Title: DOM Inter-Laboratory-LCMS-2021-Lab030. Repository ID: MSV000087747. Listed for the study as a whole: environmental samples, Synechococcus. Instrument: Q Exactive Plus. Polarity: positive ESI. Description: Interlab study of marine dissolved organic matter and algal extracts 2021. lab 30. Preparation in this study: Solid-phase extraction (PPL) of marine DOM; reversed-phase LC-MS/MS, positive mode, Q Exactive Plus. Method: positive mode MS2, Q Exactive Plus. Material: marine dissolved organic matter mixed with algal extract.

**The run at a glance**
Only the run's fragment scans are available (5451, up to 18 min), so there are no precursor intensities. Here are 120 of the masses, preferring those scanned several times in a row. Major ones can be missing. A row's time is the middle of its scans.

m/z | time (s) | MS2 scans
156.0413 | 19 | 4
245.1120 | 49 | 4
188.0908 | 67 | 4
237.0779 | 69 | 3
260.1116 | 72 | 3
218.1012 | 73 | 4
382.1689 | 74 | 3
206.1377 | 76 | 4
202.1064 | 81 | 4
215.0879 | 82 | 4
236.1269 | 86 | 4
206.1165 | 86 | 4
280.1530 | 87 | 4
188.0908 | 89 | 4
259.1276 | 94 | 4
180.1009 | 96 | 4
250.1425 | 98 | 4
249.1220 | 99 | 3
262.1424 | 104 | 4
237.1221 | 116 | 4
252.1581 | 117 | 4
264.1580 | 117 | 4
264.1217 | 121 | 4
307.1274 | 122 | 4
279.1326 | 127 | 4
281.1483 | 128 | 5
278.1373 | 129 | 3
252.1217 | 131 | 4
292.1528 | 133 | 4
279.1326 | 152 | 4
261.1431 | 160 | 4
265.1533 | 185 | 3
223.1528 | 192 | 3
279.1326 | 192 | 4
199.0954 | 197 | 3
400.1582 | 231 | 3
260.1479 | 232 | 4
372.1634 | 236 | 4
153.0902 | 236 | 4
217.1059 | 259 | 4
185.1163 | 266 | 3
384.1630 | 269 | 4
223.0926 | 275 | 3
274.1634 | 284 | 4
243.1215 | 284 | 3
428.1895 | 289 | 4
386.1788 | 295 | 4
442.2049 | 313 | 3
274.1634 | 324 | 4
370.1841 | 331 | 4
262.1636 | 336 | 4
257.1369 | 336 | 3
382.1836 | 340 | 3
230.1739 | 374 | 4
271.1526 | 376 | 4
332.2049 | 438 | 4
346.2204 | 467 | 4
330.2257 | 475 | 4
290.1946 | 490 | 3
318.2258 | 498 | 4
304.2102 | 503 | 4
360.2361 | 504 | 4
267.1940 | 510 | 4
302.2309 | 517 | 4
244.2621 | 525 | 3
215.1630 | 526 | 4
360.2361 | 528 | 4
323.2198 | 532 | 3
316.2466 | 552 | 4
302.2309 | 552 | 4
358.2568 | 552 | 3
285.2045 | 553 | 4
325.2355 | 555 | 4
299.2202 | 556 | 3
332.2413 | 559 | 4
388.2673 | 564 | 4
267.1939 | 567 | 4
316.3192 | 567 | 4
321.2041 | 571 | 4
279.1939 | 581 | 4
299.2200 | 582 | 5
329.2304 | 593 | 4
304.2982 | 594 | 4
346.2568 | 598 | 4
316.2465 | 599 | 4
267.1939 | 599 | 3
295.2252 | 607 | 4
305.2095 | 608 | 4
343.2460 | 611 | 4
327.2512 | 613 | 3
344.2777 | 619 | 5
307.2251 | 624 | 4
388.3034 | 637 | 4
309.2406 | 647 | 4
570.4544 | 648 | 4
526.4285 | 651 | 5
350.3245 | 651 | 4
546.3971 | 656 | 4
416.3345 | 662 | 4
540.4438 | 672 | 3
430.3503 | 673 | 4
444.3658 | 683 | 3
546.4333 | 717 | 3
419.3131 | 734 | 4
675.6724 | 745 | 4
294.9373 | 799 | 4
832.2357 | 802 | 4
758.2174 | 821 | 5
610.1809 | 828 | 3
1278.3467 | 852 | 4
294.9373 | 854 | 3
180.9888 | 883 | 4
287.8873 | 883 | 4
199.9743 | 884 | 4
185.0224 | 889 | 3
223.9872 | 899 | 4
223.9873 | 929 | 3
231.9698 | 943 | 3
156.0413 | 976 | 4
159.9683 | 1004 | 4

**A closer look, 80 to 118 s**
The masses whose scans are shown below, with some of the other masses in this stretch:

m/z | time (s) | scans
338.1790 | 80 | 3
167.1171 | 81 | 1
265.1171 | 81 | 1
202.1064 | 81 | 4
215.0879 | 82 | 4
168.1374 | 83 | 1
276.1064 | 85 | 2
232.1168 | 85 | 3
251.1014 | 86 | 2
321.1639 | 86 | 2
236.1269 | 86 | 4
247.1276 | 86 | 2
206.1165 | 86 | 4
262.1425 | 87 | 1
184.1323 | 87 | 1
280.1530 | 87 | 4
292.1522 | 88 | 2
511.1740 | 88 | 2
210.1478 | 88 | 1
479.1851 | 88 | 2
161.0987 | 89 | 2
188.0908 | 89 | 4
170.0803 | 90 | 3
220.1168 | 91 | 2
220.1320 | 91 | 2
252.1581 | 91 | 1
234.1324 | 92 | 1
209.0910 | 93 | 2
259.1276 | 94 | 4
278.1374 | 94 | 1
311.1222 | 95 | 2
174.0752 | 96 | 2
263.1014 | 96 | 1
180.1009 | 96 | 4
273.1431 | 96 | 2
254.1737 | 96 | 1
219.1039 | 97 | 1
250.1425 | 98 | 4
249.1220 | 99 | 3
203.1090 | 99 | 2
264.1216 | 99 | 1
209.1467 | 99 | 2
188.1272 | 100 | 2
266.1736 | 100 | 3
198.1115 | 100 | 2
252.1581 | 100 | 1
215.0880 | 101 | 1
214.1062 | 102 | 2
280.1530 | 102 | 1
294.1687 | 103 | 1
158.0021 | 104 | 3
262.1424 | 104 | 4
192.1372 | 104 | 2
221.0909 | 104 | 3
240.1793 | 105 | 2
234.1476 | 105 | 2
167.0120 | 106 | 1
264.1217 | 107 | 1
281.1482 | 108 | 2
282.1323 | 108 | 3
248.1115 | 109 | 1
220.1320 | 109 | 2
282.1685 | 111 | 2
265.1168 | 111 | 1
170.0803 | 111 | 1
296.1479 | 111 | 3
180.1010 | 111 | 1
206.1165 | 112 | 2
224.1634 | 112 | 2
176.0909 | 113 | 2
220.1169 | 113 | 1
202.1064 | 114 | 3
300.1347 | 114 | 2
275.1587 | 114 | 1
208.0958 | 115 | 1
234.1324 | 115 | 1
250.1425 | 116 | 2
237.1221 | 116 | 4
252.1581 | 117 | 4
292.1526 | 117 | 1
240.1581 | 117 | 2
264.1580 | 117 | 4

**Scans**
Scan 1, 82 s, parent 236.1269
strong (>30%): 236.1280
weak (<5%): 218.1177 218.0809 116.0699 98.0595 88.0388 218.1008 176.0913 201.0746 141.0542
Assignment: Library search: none. Formula: undetermined. Small ions: 141.0542 C7H9O3+, 116.0699 C5H10NO2+, 98.0595 C5H8NO+, 88.0388 C3H6NO2+.

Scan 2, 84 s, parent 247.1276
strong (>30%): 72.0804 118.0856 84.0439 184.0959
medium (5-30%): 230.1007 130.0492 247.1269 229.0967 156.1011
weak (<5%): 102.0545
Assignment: Likely gamma-glutamylvaline, CC(C)C(NC(=O)CCC(N)C(=O)O)C(=O)O (C10H18N2O5, [M+H]+).
Possible structures for C10H18N2O5 [M+H]+ (probability):
- gamma-glutamylvaline, CC(C)C(NC(=O)CCC(N)C(=O)O)C(=O)O, p=0.70
- 2-amino-5-[[(1S)-1-carboxybutyl]amino]-5-oxopentanoic acid, CCCC(NC(=O)CCC(N)C(=O)O)C(=O)O, p=0.04
- not listed, p=0.26
Peaks:
- 247.1269 C10H19N2O5+ precursor
- 230.1007 C10H16NO5+ (NH3 lost)
- 184.0959 C9H14NO3+ (CH5NO2 lost)
- 156.1011 C8H14NO2+ (C2H5NO3 lost)
- 130.0492 C5H8NO3+ (*C(=O)CCC(N)C(=O)O)
- 118.0856 C5H12NO2+ (*NC(C(=O)O)C(C)C)
- 84.0439 C4H6NO+
- 72.0804 C4H10N+ valine immonium

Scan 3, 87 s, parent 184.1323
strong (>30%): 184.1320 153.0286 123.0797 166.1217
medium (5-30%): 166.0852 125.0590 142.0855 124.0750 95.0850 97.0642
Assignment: Ion formula C10H18NO2+; adduct and structure open.
Peaks:
- 184.1320 C10H18NO2+ precursor
- 166.1217 C10H16NO+ (H2O lost)
- 142.0855 C7H12NO2+ (C3H6 lost)
- 125.0590 C7H9O2+ (C3H9N lost)
- 124.0750 C7H10NO+ (C3H8O lost)
- 123.0797 C8H11O+ (C2H7NO lost)
- 97.0642 C6H9O+ (C4H9NO lost)
- 95.0850 C7H11+ (C3H7NO2 lost)

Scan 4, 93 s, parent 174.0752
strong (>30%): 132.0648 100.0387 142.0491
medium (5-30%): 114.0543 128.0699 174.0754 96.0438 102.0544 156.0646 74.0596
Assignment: C7H12NO4+; most likely C7H11NO4 as [M+H]+. No structure assigned.
Peaks:
- 174.0754 C7H12NO4+ precursor
- 156.0646 C7H10NO3+ (H2O lost)
- 142.0491 C6H8NO3+ (CH4O lost)
- 132.0648 C5H10NO3+ (C2H2O lost)
- 128.0699 C6H10NO2+ (CH2O2 lost)
- 114.0543 C5H8NO2+ (C2H4O2 lost)
- 102.0544 C4H8NO2+ (C3H4O2 lost)
- 100.0387 C4H6NO2+ (C3H6O2 lost)
- 96.0438 C5H6NO+ (C2H6O3 lost)
- 74.0596 C3H8NO+

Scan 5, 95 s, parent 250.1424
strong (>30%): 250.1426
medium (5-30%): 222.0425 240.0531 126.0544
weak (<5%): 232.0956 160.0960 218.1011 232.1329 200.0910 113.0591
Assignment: Ion formula probably C14H20NO3+.
Peaks:
- 250.1426 C14H20NO3+ precursor
- 160.0960 C7H14NO3+ (C7H6 lost)
- 126.0544 C6H8NO2+
- 113.0591 C6H9O2+

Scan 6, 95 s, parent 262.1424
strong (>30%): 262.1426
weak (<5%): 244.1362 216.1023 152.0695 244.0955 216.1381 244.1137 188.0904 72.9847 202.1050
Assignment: Ion formula probably C15H20NO3+.

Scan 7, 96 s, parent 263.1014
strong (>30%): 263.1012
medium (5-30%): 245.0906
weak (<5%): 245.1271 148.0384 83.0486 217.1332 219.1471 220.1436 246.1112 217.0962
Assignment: Ion formula probably C13H15N2O4+. The call may need more than this one scan.
Possible structures for C13H14N2O4 [M+H]+ (probability):
- CC(=O)N1C(C(=O)O)CC2(O)c3ccccc3NC12, p=0.29
- 2-acetamido-3-(2-oxo-1,3-dihydroindol-3-yl)propanoic acid, CC(=O)NC(CC1C(=O)Nc2ccccc21)C(=O)O, p=0.12
- not listed, p=0.59
Peaks:
- 263.1012 C13H15N2O4+ precursor
- 245.0906 C13H13N2O3+ (H2O lost)
- 217.0962 C12H13N2O2+ (CH2O2 lost)
- 148.0384 C8H6NO2+
- 83.0486 C5H7O+

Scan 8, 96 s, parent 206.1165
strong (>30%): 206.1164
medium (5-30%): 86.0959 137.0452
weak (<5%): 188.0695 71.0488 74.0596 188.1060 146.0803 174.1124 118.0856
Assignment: Ion formula probably C12H16NO2+.
Peaks:
- 206.1164 C12H16NO2+ precursor
- 188.1060 C12H14NO+ (H2O lost)
- 118.0856 C5H12NO2+ (C7H4 lost)
- 86.0959 C5H12N+
- 74.0596 C3H8NO+
- 71.0488 C4H7O+

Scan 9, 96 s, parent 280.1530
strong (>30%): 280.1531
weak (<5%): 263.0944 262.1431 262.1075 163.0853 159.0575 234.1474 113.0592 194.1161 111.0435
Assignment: Ion formula probably C15H22NO4+.
Peaks:
- 280.1531 C15H22NO4+ precursor
- 262.1431 C15H20NO3+ (H2O lost)
- 234.1474 C14H20NO2+ (CH2O2 lost)
- 194.1161 C11H16NO2+ (C4H6O2 lost)
- 113.0592 C6H9O2+
- 111.0435 C6H7O2+

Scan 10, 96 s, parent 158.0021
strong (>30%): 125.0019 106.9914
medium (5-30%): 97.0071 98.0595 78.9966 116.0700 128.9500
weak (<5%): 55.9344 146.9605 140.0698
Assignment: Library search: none. Formula: undetermined.

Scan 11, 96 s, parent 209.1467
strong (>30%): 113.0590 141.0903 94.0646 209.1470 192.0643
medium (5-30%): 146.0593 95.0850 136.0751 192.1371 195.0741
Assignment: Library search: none. Formula: undetermined.

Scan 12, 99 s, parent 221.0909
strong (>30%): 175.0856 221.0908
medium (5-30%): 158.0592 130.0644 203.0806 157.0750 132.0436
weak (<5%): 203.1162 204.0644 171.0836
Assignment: [M+H]+ of C11H12N2O3; best candidate, uncertain: Oxindolylalanine, NC(CC1C(=O)Nc2ccccc21)C(=O)O.
Possible structures for C11H12N2O3 [M+H]+ (probability):
- Oxindolylalanine, NC(CC1C(=O)Nc2ccccc21)C(=O)O, p=0.64
- O=C(O)C1CC2c3ccccc3NOC2N1, p=0.04
- 2-(3-amino-2-oxo-3,4-dihydro-1H-quinolin-4-yl)acetic acid, NC1C(=O)Nc2ccccc2C1CC(=O)O, p=0.04
- O=C(O)C1CC2(O)c3ccccc3NC2N1, p=0.03
- not listed, p=0.25
Peaks:
- 221.0908 C11H13N2O3+ precursor
- 203.0806 C11H11N2O2+ (H2O lost)
- 175.0856 C10H11N2O+ (CH2O2 lost)
- 158.0592 C10H8NO+ (CH5NO2 lost)
- 157.0750 C10H9N2+ (CH2O2 + H2O lost)
- 132.0436 C8H6NO+ (C3H7NO2 lost)
- 130.0644 C9H8N+ (C2H5NO3 lost)

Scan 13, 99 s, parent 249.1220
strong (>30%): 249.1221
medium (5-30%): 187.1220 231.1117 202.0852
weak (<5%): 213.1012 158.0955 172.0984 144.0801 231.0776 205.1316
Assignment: Ion formula C13H17N2O3+; adduct and structure open.
Peaks:
- 249.1221 C13H17N2O3+ precursor
- 231.1117 C13H15N2O2+ (H2O lost)
- 213.1012 C13H13N2O+ (2 H2O lost)
- 205.1316 C12H17N2O+ (CO2 lost)
- 202.0852 C12H12NO2+ (CH5NO lost)
- 187.1220 C12H15N2+ (CH2O3 lost)
- 172.0984 C11H12N2+•
- 158.0955 C11H12N+ (C2H5NO3 lost)
- 144.0801 C10H10N+

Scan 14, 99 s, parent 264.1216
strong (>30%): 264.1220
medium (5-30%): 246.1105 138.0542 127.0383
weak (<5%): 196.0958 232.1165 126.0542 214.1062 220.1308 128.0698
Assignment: Ion formula C14H18NO4+; adduct and structure open.
Peaks:
- 264.1220 C14H18NO4+ precursor
- 246.1105 C14H16NO3+ (H2O lost)
- 214.1062 C10H16NO4+ (C4H2 lost)
- 196.0958 C10H14NO3+ (C4H4O lost)
- 138.0542 C7H8NO2+
- 128.0698 C6H10NO2+
- 127.0383 C6H7O3+
- 126.0542 C6H8NO2+

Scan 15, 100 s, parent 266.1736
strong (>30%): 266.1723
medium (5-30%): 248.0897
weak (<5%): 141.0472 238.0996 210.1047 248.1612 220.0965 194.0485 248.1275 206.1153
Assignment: Ion formula probably C15H24NO3+. This scan alone may not settle the call.

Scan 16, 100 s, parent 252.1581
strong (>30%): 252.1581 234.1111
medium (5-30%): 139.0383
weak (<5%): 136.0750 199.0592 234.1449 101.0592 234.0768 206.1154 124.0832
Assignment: Ion formula probably C14H22NO3+.

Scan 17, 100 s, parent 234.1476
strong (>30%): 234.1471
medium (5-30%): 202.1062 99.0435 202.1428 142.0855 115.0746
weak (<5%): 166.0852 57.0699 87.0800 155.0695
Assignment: Ion formula C14H20NO2+; adduct and structure open. This scan alone may not settle the call.
Peaks:
- 234.1471 C14H20NO2+ precursor
- 166.0852 C9H12NO2+ (C5H8 lost)
- 142.0855 C7H12NO2+ (C7H8 lost)
- 115.0746 C6H11O2+
- 99.0435 C5H7O2+
- 87.0800 C5H11O+
- 57.0699 C4H9+

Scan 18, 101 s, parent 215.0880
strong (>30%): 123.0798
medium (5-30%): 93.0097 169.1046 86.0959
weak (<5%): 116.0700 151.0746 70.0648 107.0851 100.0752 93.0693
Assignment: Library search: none. Formula: undetermined.

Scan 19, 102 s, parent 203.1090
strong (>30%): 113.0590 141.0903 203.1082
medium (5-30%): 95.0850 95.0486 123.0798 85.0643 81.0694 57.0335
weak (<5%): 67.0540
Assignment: C10H19O2S+; most likely C10H19O2S as [M]+. No structure assigned.
Peaks:
- 203.1082 C10H19O2S+ precursor
- 141.0903 C8H13O2+ (C2H6S lost)
- 123.0798 C8H11O+
- 113.0590 C6H9O2+ (C4H10S lost)
- 95.0850 C7H11+
- 95.0486 C6H7O+
- 85.0643 C5H9O+
- 81.0694 C6H9+
- 67.0540 C5H7+
- 57.0335 C3H5O+

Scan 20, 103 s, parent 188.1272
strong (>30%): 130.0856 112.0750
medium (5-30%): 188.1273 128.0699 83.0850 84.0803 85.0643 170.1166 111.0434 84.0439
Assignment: Ion formula C9H18NO3+; adduct and structure open.
Peaks:
- 188.1273 C9H18NO3+ precursor
- 170.1166 C9H16NO2+ (H2O lost)
- 130.0856 C6H12NO2+ (C3H6O lost)
- 128.0699 C6H10NO2+ (C3H8O lost)
- 112.0750 C6H10NO+ (C3H8O2 lost)
- 111.0434 C6H7O2+
- 85.0643 C5H9O+
- 84.0803 C5H10N+
- 84.0439 C4H6NO+
- 83.0850 C6H11+

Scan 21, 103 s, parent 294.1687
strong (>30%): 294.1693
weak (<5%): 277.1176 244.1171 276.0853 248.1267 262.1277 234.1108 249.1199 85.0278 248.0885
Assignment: Ion formula probably C16H24NO4+. The call may need more than this one scan.
Peaks:
- 294.1693 C16H24NO4+ precursor
- 248.1267 C14H18NO3+ (C2H6O lost)
- 234.1108 C13H16NO3+ (C3H8O lost)
- 85.0278 C4H5O2+

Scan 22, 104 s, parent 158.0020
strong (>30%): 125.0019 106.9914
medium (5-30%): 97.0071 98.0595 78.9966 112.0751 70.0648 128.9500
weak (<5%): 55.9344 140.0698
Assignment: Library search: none. Formula: undetermined.

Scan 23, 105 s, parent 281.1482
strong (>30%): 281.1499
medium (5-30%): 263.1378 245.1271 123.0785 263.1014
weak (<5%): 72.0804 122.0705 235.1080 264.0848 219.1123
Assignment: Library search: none. Formula: undetermined. Precursor loses H2O to 263.1378, 2 H2O to 245.1271. Small ions: 122.0705 C6H8N3+, 72.0804 C4H10N+.

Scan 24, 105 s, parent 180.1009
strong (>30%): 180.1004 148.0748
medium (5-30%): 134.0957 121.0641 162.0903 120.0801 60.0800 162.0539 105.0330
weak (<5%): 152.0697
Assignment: Ion formula C10H14NO2+; adduct and structure open.
Peaks:
- 180.1004 C10H14NO2+ precursor
- 162.0903 C10H12NO+ (H2O lost)
- 152.0697 C8H10NO2+ (C2H4 lost)
- 148.0748 C9H10NO+ (CH4O lost)
- 134.0957 C9H12N+ (CH2O2 lost)
- 121.0641 C8H9O+ (C2H5NO lost)
- 120.0801 C8H10N+ (C2H4O2 lost)
- 105.0330 C7H5O+ (C3H9NO lost)
- 60.0800 C3H10N+

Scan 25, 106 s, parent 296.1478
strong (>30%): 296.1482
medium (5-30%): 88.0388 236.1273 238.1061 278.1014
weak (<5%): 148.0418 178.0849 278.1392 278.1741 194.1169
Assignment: Ion formula probably C15H22NO5+.
Peaks:
- 296.1482 C15H22NO5+ precursor
- 238.1061 C12H16NO4+ (C3H6O lost)
- 236.1273 C13H18NO3+ (C2H4O2 lost)
- 194.1169 C11H16NO2+
- 178.0849 C10H12NO2+
- 88.0388 C3H6NO2+

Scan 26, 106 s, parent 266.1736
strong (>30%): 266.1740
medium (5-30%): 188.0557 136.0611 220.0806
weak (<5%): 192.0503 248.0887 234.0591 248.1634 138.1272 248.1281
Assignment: Ion formula probably C15H24NO3+. This scan alone may not settle the call.

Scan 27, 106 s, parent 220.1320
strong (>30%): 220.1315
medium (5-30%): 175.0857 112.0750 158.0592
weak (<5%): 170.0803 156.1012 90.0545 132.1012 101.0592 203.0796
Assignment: C13H18NO2+; most likely C13H17NO2 as [M+H]+. No structure assigned.
Peaks:
- 220.1315 C13H18NO2+ precursor
- 158.0592 C10H8NO+
- 156.1012 C8H14NO2+ (C5H4 lost)
- 132.1012 C6H14NO2+ (C7H4 lost)
- 112.0750 C6H10NO+
- 101.0592 C5H9O2+
- 90.0545 C3H8NO2+

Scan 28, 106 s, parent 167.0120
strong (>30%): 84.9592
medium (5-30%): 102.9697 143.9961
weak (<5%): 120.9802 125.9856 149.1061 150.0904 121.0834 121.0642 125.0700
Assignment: Reads as inorganic or metal-containing ion.

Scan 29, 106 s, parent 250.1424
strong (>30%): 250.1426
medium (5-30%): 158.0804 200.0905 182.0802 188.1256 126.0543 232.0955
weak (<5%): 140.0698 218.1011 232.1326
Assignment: Ion formula C14H20NO3+; adduct and structure open.
Peaks:
- 250.1426 C14H20NO3+ precursor
- 232.1326 C14H18NO2+ (H2O lost)
- 182.0802 C9H12NO3+ (C5H8 lost)
- 158.0804 C7H12NO3+ (C7H8 lost)
- 140.0698 C7H10NO2+
- 126.0543 C6H8NO2+

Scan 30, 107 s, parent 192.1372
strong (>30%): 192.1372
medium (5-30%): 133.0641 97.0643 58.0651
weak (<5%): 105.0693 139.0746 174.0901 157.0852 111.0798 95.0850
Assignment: Ion formula C12H18NO+; adduct and structure open.
Peaks:
- 192.1372 C12H18NO+ precursor
- 133.0641 C9H9O+ (C3H9N lost)
- 111.0798 C7H11O+ (C5H7N lost)
- 105.0693 C8H9+ (C4H9NO lost)
- 97.0643 C6H9O+ (C6H9N lost)
- 95.0850 C7H11+ (C5H7NO lost)
- 58.0651 C3H8N+

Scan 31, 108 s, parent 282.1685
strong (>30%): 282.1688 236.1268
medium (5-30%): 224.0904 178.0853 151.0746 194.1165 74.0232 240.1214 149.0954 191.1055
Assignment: Ion formula C15H24NO4+; adduct and structure open.
Peaks:
- 282.1688 C15H24NO4+ precursor
- 240.1214 C12H18NO4+ (C3H6 lost)
- 236.1268 C13H18NO3+ (C2H6O lost)
- 224.0904 C11H14NO4+ (C4H10 lost)
- 194.1165 C11H16NO2+ (C4H8O2 lost)
- 191.1055 C12H15O2+ (C3H9NO2 lost)
- 178.0853 C10H12NO2+
- 151.0746 C9H11O2+
- 149.0954 C10H13O+
- 74.0232 C2H4NO2+

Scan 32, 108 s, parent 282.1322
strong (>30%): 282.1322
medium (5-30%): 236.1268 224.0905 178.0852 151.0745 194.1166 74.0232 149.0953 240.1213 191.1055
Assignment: C14H20NO5+; most likely C14H19NO5 as [M+H]+. No structure assigned.
Possible structures for C14H19NO5 [M+H]+ (probability):
- CC(=O)C=CC=C(C)C1CNC(C(=O)O)C1CC(=O)O (in silico), p=0.22
- not listed, p=0.78
Peaks:
- 282.1322 C14H20NO5+ precursor
- 240.1213 C12H18NO4+ (C2H2O lost)
- 236.1268 C13H18NO3+ (CH2O2 lost)
- 224.0905 C11H14NO4+ (C3H6O lost)
- 194.1166 C11H16NO2+ (C3H4O3 lost)
- 191.1055 C12H15O2+ (C2H5NO3 lost)
- 178.0852 C10H12NO2+
- 151.0745 C9H11O2+
- 149.0953 C10H13O+
- 74.0232 C2H4NO2+

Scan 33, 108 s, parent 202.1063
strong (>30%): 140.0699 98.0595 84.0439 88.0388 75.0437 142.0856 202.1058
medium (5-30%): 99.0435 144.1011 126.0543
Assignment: Ion formula C9H16NO4+; adduct and structure open.
Peaks:
- 202.1058 C9H16NO4+ precursor
- 144.1011 C7H14NO2+ (C2H2O2 lost)
- 142.0856 C7H12NO2+ (C2H4O2 lost)
- 140.0699 C7H10NO2+ (C2H6O2 lost)
- 126.0543 C6H8NO2+ (C3H8O2 lost)
- 99.0435 C5H7O2+
- 98.0595 C5H8NO+
- 88.0388 C3H6NO2+
- 84.0439 C4H6NO+
- 75.0437 C3H7O2+

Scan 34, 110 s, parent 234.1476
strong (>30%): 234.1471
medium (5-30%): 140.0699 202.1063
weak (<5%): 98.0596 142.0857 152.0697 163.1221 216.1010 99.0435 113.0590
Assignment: Ion formula C14H20NO2+; adduct and structure open.
Peaks:
- 234.1471 C14H20NO2+ precursor
- 152.0697 C8H10NO2+ (C6H10 lost)
- 142.0857 C7H12NO2+ (C7H8 lost)
- 140.0699 C7H10NO2+ (C7H10 lost)
- 113.0590 C6H9O2+
- 99.0435 C5H7O2+
- 98.0596 C5H8NO+

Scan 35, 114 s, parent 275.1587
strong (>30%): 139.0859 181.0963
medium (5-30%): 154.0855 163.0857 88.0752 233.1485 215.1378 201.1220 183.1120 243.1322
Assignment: Ion formula C12H23N2O5+; adduct and structure open.
Peaks:
- 243.1322 C11H19N2O4+ (CH4O lost)
- 233.1485 C10H21N2O4+ (C2H2O lost)
- 215.1378 C10H19N2O3+ (C2H4O2 lost)
- 201.1220 C9H17N2O3+ (C3H6O2 lost)
- 183.1120 C9H15N2O2+ (C3H8O3 lost)
- 181.0963 C9H13N2O2+
- 163.0857 C9H11N2O+
- 154.0855 C8H12NO2+
- 139.0859 C7H11N2O+
- 88.0752 C4H10NO+

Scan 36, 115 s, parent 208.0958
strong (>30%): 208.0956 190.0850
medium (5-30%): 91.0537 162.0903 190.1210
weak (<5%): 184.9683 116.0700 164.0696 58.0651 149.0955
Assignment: C11H14NO3+; most likely C11H13NO3 as [M+H]+. No structure assigned.
Peaks:
- 208.0956 C11H14NO3+ precursor
- 190.0850 C11H12NO2+ (H2O lost)
- 164.0696 C9H10NO2+ (C2H4O lost)
- 162.0903 C10H12NO+ (CH2O2 lost)
- 149.0955 C10H13O+ (CHNO2 lost)
- 116.0700 C5H10NO2+ (C6H4O lost)
- 91.0537 C7H7+
- 58.0651 C3H8N+

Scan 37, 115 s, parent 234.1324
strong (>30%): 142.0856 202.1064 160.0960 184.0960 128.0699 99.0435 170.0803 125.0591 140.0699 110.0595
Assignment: C10H20NO5+; most likely C10H19NO5 as [M+H]+. No structure assigned. Class: Organooxygen compounds.
Peaks:
- 202.1064 C9H16NO4+ (CH4O lost)
- 184.0960 C9H14NO3+
- 170.0803 C8H12NO3+
- 160.0960 C7H14NO3+ (C3H6O2 lost)
- 142.0856 C7H12NO2+ (C3H8O3 lost)
- 140.0699 C7H10NO2+
- 128.0699 C6H10NO2+
- 125.0591 C7H9O2+
- 110.0595 C6H8NO+
- 99.0435 C5H7O2+

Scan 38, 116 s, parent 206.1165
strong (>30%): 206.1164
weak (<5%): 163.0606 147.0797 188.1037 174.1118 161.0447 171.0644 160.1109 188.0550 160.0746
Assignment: Ion formula probably C12H16NO2+.

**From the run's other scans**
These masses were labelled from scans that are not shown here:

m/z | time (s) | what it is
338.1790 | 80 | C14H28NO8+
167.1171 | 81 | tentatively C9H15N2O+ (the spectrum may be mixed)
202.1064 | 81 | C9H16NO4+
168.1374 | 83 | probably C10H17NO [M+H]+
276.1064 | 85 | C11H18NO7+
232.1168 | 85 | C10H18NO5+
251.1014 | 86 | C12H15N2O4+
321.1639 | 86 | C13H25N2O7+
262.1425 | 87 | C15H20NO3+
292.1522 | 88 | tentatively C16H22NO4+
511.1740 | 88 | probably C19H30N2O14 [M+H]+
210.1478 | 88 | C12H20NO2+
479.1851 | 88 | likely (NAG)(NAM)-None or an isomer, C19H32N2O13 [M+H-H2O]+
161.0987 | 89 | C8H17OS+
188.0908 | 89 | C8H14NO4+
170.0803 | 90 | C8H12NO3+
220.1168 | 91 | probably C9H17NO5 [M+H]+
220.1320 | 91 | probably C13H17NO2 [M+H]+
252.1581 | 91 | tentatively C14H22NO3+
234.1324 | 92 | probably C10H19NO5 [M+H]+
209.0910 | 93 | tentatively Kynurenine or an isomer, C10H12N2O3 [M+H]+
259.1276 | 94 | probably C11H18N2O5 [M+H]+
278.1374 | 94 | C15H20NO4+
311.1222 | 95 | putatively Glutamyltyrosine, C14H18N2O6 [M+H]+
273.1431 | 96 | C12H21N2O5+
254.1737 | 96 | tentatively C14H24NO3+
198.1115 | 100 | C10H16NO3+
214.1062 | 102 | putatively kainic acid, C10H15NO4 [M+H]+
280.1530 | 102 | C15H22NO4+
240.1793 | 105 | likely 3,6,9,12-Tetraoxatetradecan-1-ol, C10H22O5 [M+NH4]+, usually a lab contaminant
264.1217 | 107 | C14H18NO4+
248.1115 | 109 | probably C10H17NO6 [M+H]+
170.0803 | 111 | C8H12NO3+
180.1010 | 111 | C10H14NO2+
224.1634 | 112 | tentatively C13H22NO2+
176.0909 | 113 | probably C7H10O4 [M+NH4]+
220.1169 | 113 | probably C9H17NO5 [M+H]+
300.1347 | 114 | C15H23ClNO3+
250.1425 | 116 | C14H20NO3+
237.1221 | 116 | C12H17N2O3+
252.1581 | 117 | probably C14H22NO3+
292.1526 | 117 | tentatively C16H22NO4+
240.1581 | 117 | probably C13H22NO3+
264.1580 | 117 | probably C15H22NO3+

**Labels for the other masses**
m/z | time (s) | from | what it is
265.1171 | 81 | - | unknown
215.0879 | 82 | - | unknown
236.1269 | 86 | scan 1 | unknown
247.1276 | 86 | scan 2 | likely gamma-glutamylvaline, C10H18N2O5 [M+H]+
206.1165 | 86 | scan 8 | tentatively C12H16NO2+
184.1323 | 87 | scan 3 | C10H18NO2+
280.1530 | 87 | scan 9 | tentatively C15H22NO4+
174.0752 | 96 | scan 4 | probably C7H11NO4 [M+H]+
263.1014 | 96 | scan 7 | tentatively C13H15N2O4+
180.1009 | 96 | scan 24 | C10H14NO2+
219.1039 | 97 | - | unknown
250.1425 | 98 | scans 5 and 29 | tentatively C14H20NO3+
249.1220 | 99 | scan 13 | C13H17N2O3+
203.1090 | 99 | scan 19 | probably C10H19O2S [M]+
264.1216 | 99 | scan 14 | C14H18NO4+
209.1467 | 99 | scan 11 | unknown
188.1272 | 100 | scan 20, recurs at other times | C9H18NO3+ (perhaps background, or a peak's tail)
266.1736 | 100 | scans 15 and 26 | tentatively C15H24NO3+
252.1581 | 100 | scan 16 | tentatively C14H22NO3+
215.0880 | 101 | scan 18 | unknown
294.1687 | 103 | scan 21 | tentatively C16H24NO4+
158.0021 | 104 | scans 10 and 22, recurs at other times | unknown (perhaps background, or a peak's tail)
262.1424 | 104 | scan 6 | tentatively C15H20NO3+
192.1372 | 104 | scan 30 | C12H18NO+
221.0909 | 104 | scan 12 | tentatively Oxindolylalanine, C11H12N2O3 [M+H]+
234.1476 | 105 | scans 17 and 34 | probably C14H20NO2+
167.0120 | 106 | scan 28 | probably an inorganic or metal-containing ion
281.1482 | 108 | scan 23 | unknown
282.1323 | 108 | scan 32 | probably C14H19NO5 [M+H]+
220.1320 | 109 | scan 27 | probably C13H17NO2 [M+H]+
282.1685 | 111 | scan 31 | C15H24NO4+
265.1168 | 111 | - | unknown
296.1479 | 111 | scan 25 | tentatively C15H22NO5+
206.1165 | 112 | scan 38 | tentatively C12H16NO2+
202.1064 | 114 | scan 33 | C9H16NO4+
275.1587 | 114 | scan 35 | C12H23N2O5+
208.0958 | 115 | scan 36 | probably C11H13NO3 [M+H]+
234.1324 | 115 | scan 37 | probably C10H19NO5 [M+H]+